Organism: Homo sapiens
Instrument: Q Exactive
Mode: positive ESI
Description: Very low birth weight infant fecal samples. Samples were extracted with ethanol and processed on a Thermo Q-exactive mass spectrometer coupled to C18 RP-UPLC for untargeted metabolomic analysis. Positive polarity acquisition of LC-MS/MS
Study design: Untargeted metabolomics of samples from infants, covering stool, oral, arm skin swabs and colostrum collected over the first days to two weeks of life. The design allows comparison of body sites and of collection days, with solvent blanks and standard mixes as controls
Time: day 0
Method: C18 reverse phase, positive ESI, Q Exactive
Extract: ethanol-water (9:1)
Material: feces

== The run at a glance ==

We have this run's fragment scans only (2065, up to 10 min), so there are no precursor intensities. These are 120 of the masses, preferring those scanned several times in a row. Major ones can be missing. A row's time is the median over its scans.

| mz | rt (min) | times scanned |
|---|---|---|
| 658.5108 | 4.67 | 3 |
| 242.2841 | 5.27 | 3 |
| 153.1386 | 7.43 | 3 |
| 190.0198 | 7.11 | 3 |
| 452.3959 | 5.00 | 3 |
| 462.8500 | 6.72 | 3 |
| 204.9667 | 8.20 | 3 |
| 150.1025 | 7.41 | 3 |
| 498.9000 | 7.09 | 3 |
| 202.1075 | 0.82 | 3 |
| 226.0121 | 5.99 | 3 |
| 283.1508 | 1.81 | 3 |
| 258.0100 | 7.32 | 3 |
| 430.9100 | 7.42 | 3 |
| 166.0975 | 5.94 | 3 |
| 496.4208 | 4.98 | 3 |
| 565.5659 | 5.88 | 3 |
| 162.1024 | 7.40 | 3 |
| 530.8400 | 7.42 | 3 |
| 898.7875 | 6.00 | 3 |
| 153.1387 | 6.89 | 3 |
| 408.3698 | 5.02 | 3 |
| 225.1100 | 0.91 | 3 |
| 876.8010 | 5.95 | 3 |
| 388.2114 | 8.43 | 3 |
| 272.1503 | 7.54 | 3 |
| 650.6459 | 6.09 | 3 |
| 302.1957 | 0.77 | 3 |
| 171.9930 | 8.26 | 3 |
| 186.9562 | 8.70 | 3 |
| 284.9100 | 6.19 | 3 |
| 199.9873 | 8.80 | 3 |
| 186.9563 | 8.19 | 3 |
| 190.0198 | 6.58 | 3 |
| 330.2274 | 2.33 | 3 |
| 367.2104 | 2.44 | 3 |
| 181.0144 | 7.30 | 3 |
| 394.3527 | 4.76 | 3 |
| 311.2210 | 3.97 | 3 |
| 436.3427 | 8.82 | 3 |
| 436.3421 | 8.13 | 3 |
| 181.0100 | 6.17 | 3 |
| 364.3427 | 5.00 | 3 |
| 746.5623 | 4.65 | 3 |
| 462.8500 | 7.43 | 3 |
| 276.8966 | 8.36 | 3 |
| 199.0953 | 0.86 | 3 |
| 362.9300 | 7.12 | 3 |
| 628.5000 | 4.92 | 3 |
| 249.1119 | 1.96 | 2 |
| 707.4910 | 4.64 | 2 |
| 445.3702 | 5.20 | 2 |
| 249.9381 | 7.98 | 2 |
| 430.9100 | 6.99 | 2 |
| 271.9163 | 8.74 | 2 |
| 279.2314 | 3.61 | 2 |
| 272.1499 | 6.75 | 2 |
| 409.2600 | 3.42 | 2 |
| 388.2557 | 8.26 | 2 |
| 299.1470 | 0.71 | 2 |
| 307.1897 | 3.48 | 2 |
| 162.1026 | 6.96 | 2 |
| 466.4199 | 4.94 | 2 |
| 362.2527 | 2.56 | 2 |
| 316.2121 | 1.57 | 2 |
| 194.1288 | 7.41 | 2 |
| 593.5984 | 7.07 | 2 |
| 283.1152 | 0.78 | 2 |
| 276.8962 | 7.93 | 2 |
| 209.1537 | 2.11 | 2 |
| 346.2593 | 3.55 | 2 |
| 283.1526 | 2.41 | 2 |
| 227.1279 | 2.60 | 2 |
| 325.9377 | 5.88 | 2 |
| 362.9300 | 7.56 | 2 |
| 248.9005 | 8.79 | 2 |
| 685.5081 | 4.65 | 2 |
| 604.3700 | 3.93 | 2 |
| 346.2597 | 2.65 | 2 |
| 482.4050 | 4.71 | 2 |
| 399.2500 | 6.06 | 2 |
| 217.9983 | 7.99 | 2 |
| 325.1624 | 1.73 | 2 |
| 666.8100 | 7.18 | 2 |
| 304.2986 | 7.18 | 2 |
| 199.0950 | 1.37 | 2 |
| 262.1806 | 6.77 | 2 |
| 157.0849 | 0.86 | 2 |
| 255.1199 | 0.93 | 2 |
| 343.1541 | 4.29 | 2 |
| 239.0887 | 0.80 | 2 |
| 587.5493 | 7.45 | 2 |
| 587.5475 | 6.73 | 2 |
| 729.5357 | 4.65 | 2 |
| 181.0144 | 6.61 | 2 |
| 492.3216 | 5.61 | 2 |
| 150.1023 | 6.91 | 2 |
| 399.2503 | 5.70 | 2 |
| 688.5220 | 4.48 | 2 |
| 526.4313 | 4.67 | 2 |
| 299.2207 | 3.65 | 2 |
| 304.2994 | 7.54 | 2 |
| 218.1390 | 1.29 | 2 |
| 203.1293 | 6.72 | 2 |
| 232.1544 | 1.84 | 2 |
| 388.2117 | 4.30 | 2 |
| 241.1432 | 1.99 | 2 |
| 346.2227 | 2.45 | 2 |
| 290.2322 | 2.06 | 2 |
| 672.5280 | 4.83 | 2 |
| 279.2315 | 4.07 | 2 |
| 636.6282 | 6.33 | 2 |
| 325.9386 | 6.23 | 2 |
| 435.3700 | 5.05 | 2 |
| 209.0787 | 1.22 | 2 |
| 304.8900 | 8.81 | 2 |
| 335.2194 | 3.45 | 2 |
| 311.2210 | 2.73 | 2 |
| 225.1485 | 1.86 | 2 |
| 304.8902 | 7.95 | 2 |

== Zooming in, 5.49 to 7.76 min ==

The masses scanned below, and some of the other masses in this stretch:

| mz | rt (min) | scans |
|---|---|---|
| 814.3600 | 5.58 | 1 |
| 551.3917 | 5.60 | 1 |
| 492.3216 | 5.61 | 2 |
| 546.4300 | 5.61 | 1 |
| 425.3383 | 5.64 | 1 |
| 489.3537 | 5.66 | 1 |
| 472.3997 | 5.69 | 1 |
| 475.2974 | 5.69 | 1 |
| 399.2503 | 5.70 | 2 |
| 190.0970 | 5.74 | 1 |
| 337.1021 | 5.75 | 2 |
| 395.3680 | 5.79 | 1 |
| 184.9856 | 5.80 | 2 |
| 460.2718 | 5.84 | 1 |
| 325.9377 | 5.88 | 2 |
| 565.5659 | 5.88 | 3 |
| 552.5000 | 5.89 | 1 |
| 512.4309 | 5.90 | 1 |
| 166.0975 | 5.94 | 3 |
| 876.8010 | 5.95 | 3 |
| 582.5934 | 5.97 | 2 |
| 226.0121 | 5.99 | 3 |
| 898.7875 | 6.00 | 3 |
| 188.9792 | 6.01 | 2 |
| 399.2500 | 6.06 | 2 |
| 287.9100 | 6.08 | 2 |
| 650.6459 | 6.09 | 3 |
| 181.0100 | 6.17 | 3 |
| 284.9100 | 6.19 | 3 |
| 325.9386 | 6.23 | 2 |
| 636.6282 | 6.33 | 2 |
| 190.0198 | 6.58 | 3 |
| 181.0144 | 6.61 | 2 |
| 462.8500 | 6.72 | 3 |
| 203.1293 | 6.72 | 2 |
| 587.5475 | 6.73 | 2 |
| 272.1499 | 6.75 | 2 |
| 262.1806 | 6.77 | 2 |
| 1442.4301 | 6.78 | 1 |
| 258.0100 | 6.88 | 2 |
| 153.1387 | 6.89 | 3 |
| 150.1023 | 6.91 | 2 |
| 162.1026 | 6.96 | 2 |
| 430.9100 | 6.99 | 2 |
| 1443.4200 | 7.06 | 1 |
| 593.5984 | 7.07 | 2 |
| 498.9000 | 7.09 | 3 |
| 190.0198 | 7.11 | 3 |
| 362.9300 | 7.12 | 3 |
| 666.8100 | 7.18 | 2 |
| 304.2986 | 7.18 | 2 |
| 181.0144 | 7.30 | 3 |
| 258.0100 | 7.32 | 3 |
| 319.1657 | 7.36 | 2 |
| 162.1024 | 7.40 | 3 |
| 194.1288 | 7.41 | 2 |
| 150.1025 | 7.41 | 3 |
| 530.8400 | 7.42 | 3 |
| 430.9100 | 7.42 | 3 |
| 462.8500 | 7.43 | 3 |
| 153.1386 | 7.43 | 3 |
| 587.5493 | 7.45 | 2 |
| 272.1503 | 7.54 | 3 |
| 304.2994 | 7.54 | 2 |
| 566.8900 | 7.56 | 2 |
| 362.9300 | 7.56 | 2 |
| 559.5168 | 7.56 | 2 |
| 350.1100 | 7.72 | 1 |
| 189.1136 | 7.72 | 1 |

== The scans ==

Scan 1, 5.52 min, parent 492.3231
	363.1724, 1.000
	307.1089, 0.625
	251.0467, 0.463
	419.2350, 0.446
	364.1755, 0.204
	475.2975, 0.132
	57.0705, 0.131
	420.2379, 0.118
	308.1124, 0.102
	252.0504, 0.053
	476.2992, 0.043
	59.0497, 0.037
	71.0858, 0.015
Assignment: [M+NH4]+ of C28H43O4P; best candidate, uncertain: bis(2,4-ditert-butylphenyl) hydrogen phosphate, CC(C)(C)c1ccc(OP(=O)(O)Oc2ccc(C(C)(C)C)cc2C(C)(C)C)c(C(C)(C)C)c1. (p = 0.64). Class: Organic phosphoric acids and derivatives.
Chance of each structure for C28H43O4P [M+NH4]+:
bis(2,4-ditert-butylphenyl) hydrogen phosphate, CC(C)(C)c1ccc(OP(=O)(O)Oc2ccc(C(C)(C)C)cc2C(C)(C)C)c(C(C)(C)C)c1 (0.64)
bis(2,6-ditert-butylphenyl) hydrogen phosphate, CC(C)(C)c1cccc(C(C)(C)C)c1OP(=O)(O)Oc1c(C(C)(C)C)cccc1C(C)(C)C (0.04)
bis(3,5-ditert-butylphenyl) hydrogen phosphate, CC(C)(C)c1cc(OP(=O)(O)Oc2cc(C(C)(C)C)cc(C(C)(C)C)c2)cc(C(C)(C)C)c1 (0.03)
other (0.29)
Assigned peaks:
57.0705 C4H9+
251.0467 C12H12O4P+
307.1089 C16H20O4P+
363.1724 C20H28O4P+
419.2350 C24H36O4P+ loss of C4H11N
475.2975 C28H44O4P+ loss of NH3

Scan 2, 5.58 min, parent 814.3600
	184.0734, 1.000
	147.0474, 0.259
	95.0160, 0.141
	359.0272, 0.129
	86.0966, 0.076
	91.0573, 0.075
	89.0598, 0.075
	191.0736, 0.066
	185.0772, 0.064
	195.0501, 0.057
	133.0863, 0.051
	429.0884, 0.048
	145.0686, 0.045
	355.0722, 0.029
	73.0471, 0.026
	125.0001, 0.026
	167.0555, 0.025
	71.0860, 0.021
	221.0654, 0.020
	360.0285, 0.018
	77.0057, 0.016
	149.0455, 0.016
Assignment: Low-mass fragments fit 133.0863 C6H13O3+, 89.0598 C4H9O2+, 86.0966 C5H12N+.

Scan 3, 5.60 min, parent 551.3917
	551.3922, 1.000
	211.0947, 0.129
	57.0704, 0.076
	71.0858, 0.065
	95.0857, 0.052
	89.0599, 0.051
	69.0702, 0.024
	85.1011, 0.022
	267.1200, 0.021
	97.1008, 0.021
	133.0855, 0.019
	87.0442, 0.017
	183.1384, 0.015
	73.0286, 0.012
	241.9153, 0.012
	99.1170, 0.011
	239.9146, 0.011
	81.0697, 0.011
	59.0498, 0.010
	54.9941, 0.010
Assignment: Best ion formula, uncertain: C30H56NaO7+. (p = 0.51).
Assigned peaks:
57.0704 C4H9+
59.0498 C3H7O+
69.0702 C5H9+
71.0858 C5H11+
73.0286 C3H5O2+
81.0697 C6H9+
85.1011 C6H13+
87.0442 C4H7O2+
95.0857 C7H11+
97.1008 C7H13+
99.1170 C7H15+
183.1384 C11H19O2+
211.0947 C9H16NaO4+
267.1200 C12H20NaO5+
551.3922 C30H56NaO7+ (precursor)

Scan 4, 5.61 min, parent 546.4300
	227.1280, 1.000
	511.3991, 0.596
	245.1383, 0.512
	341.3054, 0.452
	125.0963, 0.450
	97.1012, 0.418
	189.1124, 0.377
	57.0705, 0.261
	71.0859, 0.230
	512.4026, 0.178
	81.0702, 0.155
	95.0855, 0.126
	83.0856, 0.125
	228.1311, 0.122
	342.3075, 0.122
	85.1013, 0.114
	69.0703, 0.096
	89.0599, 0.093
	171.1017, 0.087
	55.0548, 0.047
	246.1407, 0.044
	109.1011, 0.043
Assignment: Low-mass fragments fit 97.1012 C7H13+, 95.0855 C7H11+, 89.0599 C4H9O2+, 85.1013 C6H13+, 83.0856 C6H11+, 81.0702 C6H9+, 71.0859 C5H11+, 69.0703 C5H9+, 57.0705 C4H9+.

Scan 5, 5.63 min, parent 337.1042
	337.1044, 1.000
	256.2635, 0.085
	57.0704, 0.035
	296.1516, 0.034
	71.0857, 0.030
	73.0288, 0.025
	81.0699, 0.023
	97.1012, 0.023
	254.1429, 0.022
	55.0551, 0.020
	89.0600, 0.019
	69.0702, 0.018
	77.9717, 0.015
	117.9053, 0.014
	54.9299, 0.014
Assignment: Best ion formula, uncertain: C18H18NaO5+. A better scan would help confirm this. (p = 0.74).
Assigned peaks:
55.0551 C4H7+
57.0704 C4H9+
69.0702 C5H9+
71.0857 C5H11+
73.0288 C3H5O2+
81.0699 C6H9+
97.1012 C7H13+
337.1044 C18H18NaO5+ (precursor)

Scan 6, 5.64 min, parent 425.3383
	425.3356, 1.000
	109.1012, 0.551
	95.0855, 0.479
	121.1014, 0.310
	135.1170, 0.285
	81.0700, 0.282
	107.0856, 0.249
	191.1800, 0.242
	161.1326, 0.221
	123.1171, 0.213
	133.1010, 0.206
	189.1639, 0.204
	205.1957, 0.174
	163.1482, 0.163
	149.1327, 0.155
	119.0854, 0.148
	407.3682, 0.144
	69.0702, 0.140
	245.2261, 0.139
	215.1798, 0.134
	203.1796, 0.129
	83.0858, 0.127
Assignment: Ranked ion formulas (unconfirmed): C24H45N2O4+ 0.49. Low-mass fragments fit 163.1482 C12H19+, 161.1326 C12H17+, 149.1327 C11H17+, 135.1170 C10H15+, 133.1010 C10H13+, 123.1171 C9H15+, 121.1014 C9H13+, 119.0854 C9H11+, 109.1012 C8H13+, 107.0856 C8H11+, 95.0855 C7H11+, 83.0858 C6H11+, 81.0700 C6H9+, 69.0702 C5H9+.

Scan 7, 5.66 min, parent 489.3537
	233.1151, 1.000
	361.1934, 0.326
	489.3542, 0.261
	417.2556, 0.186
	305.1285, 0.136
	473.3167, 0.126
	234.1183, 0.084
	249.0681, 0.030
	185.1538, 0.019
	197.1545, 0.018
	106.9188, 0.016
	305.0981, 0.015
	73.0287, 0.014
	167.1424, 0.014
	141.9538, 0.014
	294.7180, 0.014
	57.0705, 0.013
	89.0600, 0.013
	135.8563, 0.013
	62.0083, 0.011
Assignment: C28H50NaO5+; most likely C28H50O5 as [M+Na]+. No structure assigned. A better scan would help confirm this. (p = 0.81).
Assigned peaks:
233.1151 C12H18NaO3+
489.3542 C28H50NaO5+ (precursor)

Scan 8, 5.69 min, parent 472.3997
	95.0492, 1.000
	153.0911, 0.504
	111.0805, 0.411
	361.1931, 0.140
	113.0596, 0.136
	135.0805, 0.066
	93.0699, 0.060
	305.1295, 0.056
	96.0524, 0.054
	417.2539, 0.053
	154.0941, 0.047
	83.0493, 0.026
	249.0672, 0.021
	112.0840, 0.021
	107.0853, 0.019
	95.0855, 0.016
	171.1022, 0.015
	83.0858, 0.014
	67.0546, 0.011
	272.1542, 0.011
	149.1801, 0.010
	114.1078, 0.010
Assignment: C27H54NO5+; most likely C27H50O5 as [M+NH4]+. No structure assigned. A better scan would help confirm this. (p = 0.76).
Assigned peaks:
93.0699 C7H9+
95.0492 C6H7O+
111.0805 C7H11O+
113.0596 C6H9O2+
135.0805 C9H11O+
153.0911 C9H13O2+

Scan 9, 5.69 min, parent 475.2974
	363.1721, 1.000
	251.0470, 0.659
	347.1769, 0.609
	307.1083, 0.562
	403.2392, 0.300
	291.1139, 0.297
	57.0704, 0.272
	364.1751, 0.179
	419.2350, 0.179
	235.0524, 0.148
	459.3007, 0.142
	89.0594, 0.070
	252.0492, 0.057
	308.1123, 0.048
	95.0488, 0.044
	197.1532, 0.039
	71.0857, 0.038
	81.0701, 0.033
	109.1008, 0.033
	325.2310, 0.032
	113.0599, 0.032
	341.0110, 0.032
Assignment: C28H44O4P+; most likely C28H43O4P as [M+H]+. No structure assigned. (p = 0.85). Class: Organic phosphoric acids and derivatives.
Assigned peaks:
57.0704 C4H9+
95.0488 C6H7O+
235.0524 C12H12O3P+
251.0470 C12H12O4P+
291.1139 C16H20O3P+
307.1083 C16H20O4P+
347.1769 C20H28O3P+
363.1721 C20H28O4P+
403.2392 C24H36O3P+ loss of C4H8O
419.2350 C24H36O4P+ loss of C4H8

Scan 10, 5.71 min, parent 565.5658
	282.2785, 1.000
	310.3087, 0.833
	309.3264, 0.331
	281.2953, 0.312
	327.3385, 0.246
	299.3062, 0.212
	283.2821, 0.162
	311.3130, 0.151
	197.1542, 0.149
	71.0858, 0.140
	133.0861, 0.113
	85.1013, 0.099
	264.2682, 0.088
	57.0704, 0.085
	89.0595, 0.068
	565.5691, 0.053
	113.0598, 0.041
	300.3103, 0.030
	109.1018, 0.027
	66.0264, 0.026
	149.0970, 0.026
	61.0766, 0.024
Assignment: Likely N-[2-(hexadecanoylamino)ethyl]octadecanamide, CCCCCCCCCCCCCCCCCC(=O)NCCNC(=O)CCCCCCCCCCCCCCC or a close isomer (C36H72N2O2, [M+H]+). (p = 0.72).
Assigned peaks:
57.0704 C4H9+
71.0858 C5H11+
85.1013 C6H13+
113.0598 C6H9O2+
197.1542 C12H21O2+
264.2682 C18H34N+
281.2953 C18H37N2+
282.2785 C18H36NO+
299.3062 C18H39N2O+
309.3264 C20H41N2+
310.3087 C20H40NO+
327.3385 C20H43N2O+
565.5691 C36H73N2O2+ (precursor)

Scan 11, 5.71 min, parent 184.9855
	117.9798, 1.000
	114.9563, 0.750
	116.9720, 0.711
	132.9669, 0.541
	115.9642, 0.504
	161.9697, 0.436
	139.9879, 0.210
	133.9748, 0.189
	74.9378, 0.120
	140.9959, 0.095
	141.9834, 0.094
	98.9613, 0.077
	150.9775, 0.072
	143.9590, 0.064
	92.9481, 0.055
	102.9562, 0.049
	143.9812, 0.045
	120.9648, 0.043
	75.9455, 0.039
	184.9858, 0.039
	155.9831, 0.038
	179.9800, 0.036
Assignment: Likely inorganic or metal-containing ion. (p = 0.80)

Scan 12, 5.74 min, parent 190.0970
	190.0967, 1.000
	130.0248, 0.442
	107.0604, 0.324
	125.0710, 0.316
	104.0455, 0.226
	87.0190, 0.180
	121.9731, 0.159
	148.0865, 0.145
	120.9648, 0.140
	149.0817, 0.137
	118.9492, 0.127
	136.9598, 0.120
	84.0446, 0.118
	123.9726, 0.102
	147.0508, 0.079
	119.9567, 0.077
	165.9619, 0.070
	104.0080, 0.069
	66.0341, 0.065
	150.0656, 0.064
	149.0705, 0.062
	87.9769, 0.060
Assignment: C10H12N3O+; most likely C10H11N3O as [M+H]+. No structure assigned.

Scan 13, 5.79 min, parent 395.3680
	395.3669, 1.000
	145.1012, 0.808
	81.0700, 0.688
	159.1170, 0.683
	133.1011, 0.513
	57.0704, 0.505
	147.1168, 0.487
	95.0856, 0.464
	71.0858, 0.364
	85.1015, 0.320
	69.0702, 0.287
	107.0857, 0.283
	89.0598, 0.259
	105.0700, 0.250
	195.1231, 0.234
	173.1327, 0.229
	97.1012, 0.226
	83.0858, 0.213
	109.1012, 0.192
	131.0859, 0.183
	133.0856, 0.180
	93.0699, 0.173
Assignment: C29H47+; most likely C29H50O2 as [M+H-2H2O]+. No structure assigned. (p = 0.85). Class: Steroids and steroid derivatives.
Assigned peaks:
57.0704 C4H9+
69.0702 C5H9+
71.0858 C5H11+
81.0700 C6H9+
83.0858 C6H11+
85.1015 C6H13+
93.0699 C7H9+
95.0856 C7H11+
97.1012 C7H13+
105.0700 C8H9+
107.0857 C8H11+
109.1012 C8H13+
131.0859 C10H11+
133.1011 C10H13+
145.1012 C11H13+
147.1168 C11H15+
159.1170 C12H15+
173.1327 C13H17+
395.3669 C29H47+ (precursor)

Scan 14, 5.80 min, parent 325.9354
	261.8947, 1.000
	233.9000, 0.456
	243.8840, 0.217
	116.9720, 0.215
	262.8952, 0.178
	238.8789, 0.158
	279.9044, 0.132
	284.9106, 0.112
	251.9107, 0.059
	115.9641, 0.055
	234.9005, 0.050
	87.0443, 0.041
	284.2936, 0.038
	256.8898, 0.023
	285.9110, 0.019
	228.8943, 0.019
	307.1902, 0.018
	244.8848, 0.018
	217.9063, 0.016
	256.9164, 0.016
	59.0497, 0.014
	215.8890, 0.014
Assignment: Likely inorganic or metal-containing ion. (p = 0.80)

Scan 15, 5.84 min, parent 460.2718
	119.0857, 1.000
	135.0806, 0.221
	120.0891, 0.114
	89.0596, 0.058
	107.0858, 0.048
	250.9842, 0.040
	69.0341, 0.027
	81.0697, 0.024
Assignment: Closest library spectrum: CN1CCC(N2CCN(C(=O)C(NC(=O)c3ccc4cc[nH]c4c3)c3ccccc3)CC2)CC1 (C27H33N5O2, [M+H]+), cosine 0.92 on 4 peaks; too weak to name it. Low-mass fragments fit 119.0857 C9H11+, 89.0596 C4H9O2+.

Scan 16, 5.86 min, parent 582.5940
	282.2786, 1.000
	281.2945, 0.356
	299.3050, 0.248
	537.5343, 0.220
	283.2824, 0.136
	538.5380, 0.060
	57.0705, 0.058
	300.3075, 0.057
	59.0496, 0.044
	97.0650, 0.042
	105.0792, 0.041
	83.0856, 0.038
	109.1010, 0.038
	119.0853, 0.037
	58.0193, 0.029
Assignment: Best ion formula, uncertain: C36H76N3O2+. (p = 0.58).
Chance of each structure for C36H72N2O2 [M+NH4]+:
N-[2-(hexadecanoylamino)ethyl]octadecanamide, CCCCCCCCCCCCCCCCCC(=O)NCCNC(=O)CCCCCCCCCCCCCCC (0.16)
other (0.84)
Assigned peaks:
57.0705 C4H9+
59.0496 C3H7O+
97.0650 C6H9O+
281.2945 C18H37N2+
282.2786 C18H36NO+
299.3050 C18H39N2O+
537.5343 C34H69N2O2+ loss of C2H7N

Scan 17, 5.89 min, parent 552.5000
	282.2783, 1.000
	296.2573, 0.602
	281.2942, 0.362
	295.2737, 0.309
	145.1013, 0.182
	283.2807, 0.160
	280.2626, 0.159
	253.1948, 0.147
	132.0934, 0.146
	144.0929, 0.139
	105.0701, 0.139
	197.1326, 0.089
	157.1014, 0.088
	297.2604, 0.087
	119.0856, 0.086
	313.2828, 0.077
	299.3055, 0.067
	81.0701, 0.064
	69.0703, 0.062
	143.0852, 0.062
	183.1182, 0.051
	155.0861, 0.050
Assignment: Best ion formula, uncertain: C34H66NO4+. (p = 0.60).
Assigned peaks:
69.0703 C5H9+
81.0701 C6H9+
105.0701 C8H9+
119.0856 C9H11+
132.0934 C10H12+•
143.0852 C11H11+
144.0929 C11H12+•
145.1013 C11H13+
155.0861 C12H11+
157.1014 C12H13+
197.1326 C15H17+
253.1948 C19H25+
280.2626 C18H34NO+
282.2783 C18H36NO+
296.2573 C18H34NO2+

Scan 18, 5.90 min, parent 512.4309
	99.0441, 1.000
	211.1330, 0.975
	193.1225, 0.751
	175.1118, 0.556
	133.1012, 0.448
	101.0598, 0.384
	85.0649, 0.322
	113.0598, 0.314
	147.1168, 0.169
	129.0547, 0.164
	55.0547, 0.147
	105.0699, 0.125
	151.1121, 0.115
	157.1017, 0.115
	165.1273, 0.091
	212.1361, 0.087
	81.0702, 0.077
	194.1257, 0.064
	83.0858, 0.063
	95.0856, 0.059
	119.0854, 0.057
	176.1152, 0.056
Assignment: C30H58NO5+; most likely C30H54O5 as [M+NH4]+. No structure assigned. (p = 0.78).
Assigned peaks:
55.0547 C4H7+
81.0702 C6H9+
83.0858 C6H11+
85.0649 C5H9O+
95.0856 C7H11+
99.0441 C5H7O2+
101.0598 C5H9O2+
105.0699 C8H9+
113.0598 C6H9O2+
119.0854 C9H11+
129.0547 C6H9O3+
133.1012 C10H13+
147.1168 C11H15+
151.1121 C10H15O+
157.1017 C12H13+
165.1273 C11H17O+
175.1118 C12H15O+
193.1225 C12H17O2+
211.1330 C12H19O3+

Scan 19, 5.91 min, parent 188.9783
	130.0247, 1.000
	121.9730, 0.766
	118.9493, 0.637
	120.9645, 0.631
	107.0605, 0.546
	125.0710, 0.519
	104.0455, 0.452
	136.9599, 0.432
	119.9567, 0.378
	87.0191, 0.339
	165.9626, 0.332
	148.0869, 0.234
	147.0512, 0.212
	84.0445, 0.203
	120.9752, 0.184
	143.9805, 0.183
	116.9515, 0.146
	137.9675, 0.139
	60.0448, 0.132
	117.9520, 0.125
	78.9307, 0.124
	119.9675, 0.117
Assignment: Likely inorganic or metal-containing ion. A better scan would help confirm this. (p = 0.78)

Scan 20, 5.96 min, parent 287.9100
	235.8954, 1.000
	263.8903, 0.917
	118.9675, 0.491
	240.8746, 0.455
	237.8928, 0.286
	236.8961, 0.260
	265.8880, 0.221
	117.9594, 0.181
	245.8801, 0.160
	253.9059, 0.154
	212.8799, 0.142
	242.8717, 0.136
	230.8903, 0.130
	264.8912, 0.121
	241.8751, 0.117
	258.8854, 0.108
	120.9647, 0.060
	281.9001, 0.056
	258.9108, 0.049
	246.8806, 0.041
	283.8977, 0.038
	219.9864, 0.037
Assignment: Likely inorganic or metal-containing ion. (p = 0.80)

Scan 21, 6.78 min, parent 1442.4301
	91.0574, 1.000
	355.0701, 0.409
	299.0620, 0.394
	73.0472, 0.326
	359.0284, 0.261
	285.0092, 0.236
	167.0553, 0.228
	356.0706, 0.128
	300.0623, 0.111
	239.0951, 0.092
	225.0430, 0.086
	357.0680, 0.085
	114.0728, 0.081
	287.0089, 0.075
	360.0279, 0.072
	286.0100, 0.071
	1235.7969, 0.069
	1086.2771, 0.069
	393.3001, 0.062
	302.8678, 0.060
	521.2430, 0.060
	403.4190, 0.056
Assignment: Likely siloxane background ion. (p = 0.95)

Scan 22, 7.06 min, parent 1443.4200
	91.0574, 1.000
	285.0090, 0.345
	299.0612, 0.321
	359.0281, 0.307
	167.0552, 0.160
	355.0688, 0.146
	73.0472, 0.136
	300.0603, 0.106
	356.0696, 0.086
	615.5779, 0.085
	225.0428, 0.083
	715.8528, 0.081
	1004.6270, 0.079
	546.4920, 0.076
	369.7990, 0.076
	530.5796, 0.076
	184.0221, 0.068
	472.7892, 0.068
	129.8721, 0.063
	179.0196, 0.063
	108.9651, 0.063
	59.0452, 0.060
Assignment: Likely siloxane background ion. (p = 0.95)

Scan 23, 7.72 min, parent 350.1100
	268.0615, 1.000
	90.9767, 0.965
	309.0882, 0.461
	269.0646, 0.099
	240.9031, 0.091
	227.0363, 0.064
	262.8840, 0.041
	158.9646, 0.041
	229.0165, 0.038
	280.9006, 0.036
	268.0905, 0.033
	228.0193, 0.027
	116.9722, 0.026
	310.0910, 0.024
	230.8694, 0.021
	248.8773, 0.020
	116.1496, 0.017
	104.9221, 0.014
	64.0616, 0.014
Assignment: No confident match or formula.

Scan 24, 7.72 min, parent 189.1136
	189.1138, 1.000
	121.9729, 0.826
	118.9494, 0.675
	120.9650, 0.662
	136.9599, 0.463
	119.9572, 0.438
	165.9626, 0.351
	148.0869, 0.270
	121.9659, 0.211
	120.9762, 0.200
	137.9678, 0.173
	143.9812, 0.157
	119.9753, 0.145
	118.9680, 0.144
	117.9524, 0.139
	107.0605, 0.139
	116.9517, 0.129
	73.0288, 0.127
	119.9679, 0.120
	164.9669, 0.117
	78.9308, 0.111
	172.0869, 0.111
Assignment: Composition C10H13N4+; not identified further. A better scan would help confirm this. Some main peaks are unassigned, so the spectrum may be mixed.

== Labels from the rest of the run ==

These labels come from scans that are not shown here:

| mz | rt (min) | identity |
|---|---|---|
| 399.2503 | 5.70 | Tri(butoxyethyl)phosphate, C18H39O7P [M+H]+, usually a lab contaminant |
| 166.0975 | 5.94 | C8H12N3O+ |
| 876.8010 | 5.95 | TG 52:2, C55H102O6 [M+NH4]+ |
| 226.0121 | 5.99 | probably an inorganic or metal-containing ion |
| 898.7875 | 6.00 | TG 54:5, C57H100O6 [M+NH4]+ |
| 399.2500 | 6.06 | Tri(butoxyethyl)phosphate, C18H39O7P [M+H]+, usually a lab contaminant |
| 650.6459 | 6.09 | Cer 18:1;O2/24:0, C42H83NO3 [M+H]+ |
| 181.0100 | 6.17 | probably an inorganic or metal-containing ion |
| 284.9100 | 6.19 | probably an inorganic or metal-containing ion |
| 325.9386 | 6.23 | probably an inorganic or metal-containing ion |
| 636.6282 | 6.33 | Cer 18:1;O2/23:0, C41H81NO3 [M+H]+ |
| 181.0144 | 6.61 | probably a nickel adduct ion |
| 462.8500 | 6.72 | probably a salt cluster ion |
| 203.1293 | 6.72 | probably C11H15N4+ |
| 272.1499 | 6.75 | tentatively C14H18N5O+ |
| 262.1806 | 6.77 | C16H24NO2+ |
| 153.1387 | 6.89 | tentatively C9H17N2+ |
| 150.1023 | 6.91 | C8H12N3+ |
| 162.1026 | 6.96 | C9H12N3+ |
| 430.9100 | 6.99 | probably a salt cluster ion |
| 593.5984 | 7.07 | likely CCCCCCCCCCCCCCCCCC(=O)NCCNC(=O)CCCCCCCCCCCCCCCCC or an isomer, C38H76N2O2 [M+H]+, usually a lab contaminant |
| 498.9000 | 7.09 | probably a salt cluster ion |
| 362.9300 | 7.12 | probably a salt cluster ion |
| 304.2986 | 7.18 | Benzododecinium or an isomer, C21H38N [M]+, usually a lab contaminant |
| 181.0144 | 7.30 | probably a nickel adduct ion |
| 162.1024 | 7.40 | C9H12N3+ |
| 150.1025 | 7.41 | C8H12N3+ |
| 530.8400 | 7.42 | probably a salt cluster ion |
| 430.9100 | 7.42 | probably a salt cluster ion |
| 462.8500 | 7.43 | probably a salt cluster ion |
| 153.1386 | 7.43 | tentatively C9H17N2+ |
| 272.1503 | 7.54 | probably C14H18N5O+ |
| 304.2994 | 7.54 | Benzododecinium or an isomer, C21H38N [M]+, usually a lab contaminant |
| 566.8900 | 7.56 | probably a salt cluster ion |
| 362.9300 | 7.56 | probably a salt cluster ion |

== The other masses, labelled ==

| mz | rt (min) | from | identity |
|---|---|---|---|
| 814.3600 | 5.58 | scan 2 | unknown |
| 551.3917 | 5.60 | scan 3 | tentatively C30H56NaO7+ |
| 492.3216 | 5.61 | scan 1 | tentatively bis(2,4-ditert-butylphenyl) hydrogen phosphate, C28H43O4P [M+NH4]+, usually a lab contaminant |
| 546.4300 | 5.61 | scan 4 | unknown |
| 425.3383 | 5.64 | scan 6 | unknown |
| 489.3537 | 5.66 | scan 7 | probably C28H50O5 [M+Na]+ |
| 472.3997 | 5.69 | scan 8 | probably C27H50O5 [M+NH4]+ |
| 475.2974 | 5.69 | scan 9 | probably C28H43O4P [M+H]+ |
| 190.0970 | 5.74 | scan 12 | probably C10H11N3O [M+H]+ |
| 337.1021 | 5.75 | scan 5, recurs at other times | tentatively C18H18NaO5+ (perhaps background, or a peak's tail) |
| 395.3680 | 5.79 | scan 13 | probably C29H50O2 [M+H-2H2O]+ |
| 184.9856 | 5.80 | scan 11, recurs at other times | probably an inorganic or metal-containing ion (perhaps background, or a peak's tail) |
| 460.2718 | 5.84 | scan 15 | unknown |
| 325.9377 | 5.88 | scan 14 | probably an inorganic or metal-containing ion |
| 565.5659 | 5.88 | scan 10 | likely N-[2-(hexadecanoylamino)ethyl]octadecanamide or an isomer, C36H72N2O2 [M+H]+, usually a lab contaminant |
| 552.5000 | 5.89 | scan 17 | tentatively C34H66NO4+ |
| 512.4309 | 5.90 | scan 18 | probably C30H54O5 [M+NH4]+ |
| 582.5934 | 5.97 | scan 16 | tentatively C36H76N3O2+ |
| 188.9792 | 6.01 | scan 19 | probably an inorganic or metal-containing ion |
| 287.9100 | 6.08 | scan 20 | probably an inorganic or metal-containing ion |
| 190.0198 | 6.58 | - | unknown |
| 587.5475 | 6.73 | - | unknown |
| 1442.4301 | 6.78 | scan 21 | probably a siloxane background ion |
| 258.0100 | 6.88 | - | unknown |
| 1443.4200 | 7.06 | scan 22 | probably a siloxane background ion |
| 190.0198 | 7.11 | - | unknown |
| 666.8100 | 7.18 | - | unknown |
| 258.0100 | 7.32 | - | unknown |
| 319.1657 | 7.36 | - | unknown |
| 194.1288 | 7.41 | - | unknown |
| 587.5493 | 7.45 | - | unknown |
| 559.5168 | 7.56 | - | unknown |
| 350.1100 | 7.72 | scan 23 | unknown |
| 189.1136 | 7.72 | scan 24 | probably C10H13N4+ (the spectrum may be mixed) |